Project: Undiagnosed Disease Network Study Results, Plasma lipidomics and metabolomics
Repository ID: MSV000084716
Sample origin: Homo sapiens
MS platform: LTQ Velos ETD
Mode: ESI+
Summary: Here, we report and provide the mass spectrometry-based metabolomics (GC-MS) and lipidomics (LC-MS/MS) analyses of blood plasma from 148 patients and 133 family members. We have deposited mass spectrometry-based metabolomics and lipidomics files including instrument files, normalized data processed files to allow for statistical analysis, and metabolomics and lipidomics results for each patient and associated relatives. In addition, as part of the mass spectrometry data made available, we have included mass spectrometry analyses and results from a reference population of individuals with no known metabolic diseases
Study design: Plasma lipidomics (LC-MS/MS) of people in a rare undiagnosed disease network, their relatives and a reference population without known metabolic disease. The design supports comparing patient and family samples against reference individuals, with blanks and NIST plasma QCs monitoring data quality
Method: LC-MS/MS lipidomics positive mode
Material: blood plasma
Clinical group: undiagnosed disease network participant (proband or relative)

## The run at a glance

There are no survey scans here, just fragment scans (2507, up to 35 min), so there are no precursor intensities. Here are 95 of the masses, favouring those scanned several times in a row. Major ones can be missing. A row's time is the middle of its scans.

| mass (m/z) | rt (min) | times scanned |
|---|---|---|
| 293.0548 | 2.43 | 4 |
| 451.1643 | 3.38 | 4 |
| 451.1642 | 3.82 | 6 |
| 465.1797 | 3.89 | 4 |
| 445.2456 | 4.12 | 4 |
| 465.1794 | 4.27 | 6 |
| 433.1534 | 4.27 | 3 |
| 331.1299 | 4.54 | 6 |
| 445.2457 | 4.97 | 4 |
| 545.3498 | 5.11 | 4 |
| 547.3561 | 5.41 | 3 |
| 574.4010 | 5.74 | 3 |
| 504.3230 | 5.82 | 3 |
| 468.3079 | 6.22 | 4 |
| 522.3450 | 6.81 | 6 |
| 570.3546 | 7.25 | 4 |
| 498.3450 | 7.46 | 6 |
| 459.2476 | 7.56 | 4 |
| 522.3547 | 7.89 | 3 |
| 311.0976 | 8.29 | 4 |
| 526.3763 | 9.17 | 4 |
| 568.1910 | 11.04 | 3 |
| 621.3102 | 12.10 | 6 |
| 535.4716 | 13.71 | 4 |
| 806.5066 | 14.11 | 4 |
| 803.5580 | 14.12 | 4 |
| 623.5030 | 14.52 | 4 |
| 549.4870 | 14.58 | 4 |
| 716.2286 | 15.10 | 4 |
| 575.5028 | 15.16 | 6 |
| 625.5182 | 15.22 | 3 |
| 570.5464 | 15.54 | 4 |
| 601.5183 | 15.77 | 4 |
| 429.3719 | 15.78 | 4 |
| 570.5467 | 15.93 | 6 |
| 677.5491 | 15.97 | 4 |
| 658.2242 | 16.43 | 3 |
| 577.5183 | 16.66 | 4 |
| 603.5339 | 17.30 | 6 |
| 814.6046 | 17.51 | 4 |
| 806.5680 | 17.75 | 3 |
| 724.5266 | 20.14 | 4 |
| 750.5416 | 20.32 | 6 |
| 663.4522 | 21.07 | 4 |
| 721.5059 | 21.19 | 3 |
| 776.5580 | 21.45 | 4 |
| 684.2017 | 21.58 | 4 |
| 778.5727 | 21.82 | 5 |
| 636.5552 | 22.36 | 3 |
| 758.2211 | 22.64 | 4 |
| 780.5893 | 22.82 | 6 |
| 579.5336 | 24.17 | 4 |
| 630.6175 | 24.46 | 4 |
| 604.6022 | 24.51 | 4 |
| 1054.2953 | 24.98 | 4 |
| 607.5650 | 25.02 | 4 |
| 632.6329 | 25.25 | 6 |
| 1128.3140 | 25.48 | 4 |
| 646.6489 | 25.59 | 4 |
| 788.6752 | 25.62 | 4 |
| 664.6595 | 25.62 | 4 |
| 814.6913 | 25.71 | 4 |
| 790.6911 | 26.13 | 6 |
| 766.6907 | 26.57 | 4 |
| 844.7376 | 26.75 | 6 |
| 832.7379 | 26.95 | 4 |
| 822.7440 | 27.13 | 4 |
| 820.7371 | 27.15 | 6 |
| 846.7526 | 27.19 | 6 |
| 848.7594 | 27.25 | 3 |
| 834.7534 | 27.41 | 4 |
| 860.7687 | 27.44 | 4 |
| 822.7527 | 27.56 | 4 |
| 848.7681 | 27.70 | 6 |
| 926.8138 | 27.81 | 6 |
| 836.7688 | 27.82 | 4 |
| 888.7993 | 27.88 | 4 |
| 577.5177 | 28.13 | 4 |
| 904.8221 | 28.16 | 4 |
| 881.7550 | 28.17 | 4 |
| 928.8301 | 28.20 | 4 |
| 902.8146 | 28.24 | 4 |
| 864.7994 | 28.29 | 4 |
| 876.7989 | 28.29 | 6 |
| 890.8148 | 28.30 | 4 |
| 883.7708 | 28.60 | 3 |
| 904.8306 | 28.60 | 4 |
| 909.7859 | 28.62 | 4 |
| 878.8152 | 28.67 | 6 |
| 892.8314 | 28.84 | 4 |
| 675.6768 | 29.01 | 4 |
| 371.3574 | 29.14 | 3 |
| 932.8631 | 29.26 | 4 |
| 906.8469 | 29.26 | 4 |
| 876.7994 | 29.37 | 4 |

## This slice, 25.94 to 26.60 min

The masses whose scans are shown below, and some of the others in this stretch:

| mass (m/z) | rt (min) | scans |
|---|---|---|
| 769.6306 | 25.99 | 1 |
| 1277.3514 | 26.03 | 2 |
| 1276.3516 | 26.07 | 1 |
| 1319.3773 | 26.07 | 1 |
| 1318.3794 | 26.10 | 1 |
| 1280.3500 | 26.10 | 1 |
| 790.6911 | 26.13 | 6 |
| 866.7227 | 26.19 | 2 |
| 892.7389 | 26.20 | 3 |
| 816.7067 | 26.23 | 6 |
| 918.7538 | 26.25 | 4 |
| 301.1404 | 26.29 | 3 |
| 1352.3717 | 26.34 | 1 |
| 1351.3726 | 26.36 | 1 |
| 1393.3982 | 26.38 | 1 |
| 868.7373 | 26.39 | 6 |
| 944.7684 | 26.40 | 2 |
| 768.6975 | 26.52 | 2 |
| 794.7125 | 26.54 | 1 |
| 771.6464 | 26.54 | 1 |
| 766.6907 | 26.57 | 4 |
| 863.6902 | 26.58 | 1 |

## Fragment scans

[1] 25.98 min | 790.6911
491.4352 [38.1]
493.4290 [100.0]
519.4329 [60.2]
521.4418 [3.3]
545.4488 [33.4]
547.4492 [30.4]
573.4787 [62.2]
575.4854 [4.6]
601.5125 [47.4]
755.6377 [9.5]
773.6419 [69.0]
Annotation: Ion formula probably C49H92NO6+. This scan alone may not settle the call.

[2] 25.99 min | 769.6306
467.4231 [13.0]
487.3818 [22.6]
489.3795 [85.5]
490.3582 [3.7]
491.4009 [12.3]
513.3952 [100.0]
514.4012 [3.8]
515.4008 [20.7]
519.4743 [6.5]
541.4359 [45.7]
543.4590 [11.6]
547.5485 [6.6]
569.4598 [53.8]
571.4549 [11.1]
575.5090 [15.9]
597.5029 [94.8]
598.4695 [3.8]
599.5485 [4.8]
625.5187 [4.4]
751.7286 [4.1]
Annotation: Ion formula probably C47H86NaO6+. This scan alone may not settle the call.

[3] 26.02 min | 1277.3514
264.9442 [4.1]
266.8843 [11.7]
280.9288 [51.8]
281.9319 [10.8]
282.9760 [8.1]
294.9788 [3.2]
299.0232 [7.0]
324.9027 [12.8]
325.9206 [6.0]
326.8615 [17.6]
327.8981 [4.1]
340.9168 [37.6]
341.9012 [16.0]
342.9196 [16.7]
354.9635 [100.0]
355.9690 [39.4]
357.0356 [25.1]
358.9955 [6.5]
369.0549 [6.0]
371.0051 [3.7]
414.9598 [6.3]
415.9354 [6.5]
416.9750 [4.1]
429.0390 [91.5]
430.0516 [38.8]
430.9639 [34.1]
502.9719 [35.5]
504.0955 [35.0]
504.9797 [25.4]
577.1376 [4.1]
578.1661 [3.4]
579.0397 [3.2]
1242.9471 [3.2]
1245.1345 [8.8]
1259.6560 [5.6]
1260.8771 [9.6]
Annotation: Reads as siloxane background ion. This scan alone may not settle the call. Estimated probability 0.93.

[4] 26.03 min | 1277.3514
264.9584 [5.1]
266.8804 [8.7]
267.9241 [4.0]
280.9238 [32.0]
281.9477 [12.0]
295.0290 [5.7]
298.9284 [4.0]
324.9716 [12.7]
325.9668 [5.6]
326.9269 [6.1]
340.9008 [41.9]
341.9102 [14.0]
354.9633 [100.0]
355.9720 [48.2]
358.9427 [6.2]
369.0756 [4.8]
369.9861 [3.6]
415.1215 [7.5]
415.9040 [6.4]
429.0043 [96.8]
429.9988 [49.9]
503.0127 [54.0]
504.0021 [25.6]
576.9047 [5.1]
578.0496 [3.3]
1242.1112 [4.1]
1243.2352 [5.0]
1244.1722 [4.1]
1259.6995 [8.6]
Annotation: Reads as siloxane background ion. This scan alone may not settle the call. Estimated probability 0.93.

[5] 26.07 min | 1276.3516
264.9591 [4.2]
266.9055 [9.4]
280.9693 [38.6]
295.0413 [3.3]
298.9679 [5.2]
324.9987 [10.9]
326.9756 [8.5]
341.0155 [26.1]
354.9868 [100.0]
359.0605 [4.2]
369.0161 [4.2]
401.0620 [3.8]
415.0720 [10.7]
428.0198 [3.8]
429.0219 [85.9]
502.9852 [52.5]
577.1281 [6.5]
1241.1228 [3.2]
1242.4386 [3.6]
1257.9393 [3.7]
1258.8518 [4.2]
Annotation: Reads as siloxane background ion. This scan alone may not settle the call. Estimated probability 0.93.

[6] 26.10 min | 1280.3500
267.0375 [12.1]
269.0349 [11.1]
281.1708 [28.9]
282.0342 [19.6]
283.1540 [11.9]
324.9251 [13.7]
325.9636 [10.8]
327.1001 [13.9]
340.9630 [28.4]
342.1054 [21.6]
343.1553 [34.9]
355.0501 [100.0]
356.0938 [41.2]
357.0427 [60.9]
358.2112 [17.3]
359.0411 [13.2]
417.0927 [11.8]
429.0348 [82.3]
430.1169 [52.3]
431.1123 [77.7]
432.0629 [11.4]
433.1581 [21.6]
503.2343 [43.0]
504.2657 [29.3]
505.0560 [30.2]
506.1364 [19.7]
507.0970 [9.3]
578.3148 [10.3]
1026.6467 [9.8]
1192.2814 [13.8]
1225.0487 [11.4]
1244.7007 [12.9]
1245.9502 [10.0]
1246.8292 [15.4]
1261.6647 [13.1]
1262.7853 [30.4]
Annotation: Reads as siloxane background ion. This scan alone may not settle the call. Estimated probability 0.93.

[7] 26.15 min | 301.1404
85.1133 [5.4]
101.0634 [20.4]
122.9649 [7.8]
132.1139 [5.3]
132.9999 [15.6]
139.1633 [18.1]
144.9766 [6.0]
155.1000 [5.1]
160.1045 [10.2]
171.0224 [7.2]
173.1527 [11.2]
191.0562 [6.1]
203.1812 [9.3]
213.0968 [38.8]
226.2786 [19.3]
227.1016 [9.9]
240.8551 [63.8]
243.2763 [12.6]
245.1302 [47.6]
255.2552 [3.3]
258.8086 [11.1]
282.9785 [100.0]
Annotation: Ion formula probably C16H22NaO4+. This scan alone may not settle the call.

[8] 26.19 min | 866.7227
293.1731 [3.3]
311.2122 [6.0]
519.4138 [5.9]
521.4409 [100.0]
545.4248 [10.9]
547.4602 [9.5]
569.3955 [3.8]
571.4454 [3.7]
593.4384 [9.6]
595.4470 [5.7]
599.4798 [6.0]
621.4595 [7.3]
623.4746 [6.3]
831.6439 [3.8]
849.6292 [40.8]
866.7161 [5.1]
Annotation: Ion formula probably C55H96NO6+.

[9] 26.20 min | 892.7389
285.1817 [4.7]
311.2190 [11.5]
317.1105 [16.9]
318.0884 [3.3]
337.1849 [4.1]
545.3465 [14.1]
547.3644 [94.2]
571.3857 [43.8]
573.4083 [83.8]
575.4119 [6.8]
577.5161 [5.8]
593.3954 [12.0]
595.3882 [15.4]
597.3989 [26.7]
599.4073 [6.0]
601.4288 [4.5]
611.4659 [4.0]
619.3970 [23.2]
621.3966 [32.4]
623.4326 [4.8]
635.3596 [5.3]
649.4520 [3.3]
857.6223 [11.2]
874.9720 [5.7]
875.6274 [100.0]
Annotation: Ion formula probably C57H98NO6+. This scan alone may not settle the call. Much of the strong signal is not assigned to this ion.

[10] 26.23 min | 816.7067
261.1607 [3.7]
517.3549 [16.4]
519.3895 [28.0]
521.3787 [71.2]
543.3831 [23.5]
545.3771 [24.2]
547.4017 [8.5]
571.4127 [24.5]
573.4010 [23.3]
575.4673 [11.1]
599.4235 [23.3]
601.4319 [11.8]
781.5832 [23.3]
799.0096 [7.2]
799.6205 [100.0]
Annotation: Ion formula probably C51H94NO6+. Much of the strong signal is not assigned to this ion.

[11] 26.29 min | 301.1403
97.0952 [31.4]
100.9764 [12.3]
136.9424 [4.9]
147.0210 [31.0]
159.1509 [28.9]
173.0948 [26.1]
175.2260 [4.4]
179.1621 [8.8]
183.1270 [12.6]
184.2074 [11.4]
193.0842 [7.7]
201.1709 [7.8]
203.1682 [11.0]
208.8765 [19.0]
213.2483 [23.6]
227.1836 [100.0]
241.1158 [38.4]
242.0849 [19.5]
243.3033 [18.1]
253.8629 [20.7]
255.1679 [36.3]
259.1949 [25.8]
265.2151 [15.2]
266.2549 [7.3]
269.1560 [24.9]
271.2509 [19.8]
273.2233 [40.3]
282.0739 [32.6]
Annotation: Ion formula probably C16H22NaO4+. This scan alone may not settle the call.

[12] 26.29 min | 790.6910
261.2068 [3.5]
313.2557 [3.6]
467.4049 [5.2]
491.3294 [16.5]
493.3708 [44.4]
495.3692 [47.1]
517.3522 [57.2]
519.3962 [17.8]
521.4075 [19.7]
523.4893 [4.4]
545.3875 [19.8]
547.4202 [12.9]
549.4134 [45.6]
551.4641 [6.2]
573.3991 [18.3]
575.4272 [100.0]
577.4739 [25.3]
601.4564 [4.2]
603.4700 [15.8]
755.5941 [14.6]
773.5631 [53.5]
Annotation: Ion formula probably C49H92NO6+. Much of the strong signal is not assigned to this ion.

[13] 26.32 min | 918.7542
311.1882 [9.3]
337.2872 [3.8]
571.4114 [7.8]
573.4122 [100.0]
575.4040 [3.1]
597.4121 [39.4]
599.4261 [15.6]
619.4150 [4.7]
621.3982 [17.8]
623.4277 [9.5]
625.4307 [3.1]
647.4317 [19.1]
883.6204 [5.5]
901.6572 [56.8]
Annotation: Ion formula probably C59H100NO6+.

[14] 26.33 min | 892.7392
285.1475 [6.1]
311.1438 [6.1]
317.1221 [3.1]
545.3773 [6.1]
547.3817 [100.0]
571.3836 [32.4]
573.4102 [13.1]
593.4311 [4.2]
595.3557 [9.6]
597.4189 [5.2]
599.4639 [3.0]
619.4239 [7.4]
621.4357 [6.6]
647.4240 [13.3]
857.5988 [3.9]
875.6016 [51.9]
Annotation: Ion formula probably C57H98NO6+. This scan alone may not settle the call.

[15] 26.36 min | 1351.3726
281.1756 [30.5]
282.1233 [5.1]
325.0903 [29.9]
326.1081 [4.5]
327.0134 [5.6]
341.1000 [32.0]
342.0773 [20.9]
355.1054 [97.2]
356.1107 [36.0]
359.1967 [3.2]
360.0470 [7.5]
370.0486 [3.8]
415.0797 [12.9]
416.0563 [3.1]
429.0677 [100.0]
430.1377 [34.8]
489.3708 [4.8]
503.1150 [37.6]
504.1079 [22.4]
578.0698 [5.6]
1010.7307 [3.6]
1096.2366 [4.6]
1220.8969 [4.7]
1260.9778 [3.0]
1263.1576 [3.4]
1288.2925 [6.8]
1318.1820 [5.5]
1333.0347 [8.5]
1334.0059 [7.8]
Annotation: Reads as siloxane background ion. This scan alone may not settle the call. Estimated probability 0.93.

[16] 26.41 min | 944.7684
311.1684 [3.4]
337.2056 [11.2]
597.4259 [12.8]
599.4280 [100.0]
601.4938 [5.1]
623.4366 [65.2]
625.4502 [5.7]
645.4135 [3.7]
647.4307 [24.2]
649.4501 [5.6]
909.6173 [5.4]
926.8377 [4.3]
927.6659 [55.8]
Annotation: Ion formula probably C61H102NO6+. This scan alone may not settle the call.

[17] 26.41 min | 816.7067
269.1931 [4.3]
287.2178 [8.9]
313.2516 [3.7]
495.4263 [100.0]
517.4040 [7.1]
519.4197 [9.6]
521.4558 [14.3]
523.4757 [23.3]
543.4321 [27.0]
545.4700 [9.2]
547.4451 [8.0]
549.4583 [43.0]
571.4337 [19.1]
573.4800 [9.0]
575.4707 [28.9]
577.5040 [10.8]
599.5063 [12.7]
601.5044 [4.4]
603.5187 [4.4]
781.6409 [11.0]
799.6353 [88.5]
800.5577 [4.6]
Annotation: Ion formula probably C51H94NO6+.

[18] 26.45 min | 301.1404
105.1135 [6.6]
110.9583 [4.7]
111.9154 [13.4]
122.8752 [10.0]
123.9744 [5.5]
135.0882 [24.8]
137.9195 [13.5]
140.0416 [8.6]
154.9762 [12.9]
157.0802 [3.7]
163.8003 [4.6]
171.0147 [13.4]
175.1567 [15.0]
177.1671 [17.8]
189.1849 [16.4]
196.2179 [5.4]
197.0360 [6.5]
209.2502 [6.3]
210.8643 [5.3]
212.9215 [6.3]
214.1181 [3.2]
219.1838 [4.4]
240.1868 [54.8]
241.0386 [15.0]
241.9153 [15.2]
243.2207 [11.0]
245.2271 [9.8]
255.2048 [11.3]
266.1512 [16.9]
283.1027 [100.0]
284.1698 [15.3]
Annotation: Ion formula probably C16H22NaO4+. This scan alone may not settle the call.

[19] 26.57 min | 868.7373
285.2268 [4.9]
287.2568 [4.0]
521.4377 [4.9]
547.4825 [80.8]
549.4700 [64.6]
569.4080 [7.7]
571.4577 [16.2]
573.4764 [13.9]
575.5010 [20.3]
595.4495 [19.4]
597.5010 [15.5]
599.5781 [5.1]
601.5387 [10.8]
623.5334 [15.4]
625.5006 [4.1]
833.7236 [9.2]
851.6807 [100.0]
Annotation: Ion formula probably C55H98NO6+.

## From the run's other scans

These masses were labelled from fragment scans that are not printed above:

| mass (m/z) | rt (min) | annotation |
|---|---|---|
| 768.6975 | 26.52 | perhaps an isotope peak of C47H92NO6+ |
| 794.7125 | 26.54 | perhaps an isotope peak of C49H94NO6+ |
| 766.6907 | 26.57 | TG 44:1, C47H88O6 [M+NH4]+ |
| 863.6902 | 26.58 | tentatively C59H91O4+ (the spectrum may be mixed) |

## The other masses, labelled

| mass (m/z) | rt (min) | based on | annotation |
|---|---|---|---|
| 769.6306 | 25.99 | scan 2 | tentatively C47H86NaO6+ |
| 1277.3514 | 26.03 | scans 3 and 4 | probably a siloxane background ion |
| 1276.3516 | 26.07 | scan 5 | probably a siloxane background ion |
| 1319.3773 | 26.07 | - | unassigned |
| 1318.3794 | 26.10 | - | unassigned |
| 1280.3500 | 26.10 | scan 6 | probably a siloxane background ion |
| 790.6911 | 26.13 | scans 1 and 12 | tentatively C49H92NO6+ |
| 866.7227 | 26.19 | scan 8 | tentatively C55H96NO6+ |
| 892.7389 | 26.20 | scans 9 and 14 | tentatively C57H98NO6+ (the spectrum may be mixed) |
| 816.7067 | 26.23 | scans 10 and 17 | tentatively C51H94NO6+ (the spectrum may be mixed) |
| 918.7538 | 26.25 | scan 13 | tentatively C59H100NO6+ |
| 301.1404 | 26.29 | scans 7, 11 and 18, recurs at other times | tentatively C16H22NaO4+ (perhaps background, or a peak's tail) |
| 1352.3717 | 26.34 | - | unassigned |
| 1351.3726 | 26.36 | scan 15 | probably a siloxane background ion |
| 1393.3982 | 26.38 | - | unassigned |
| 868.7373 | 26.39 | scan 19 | tentatively C55H98NO6+ |
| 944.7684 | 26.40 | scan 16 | tentatively C61H102NO6+ |
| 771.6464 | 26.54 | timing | probably [M+Na]+ of the molecule that gives 766.6907 (TG 44:1) |

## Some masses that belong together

- At 26.57 min, 2 masses probably come from one molecule, TG 44:1 (C47H88O6): 766.6907 [M+NH4]+ and 771.6464 [M+Na]+.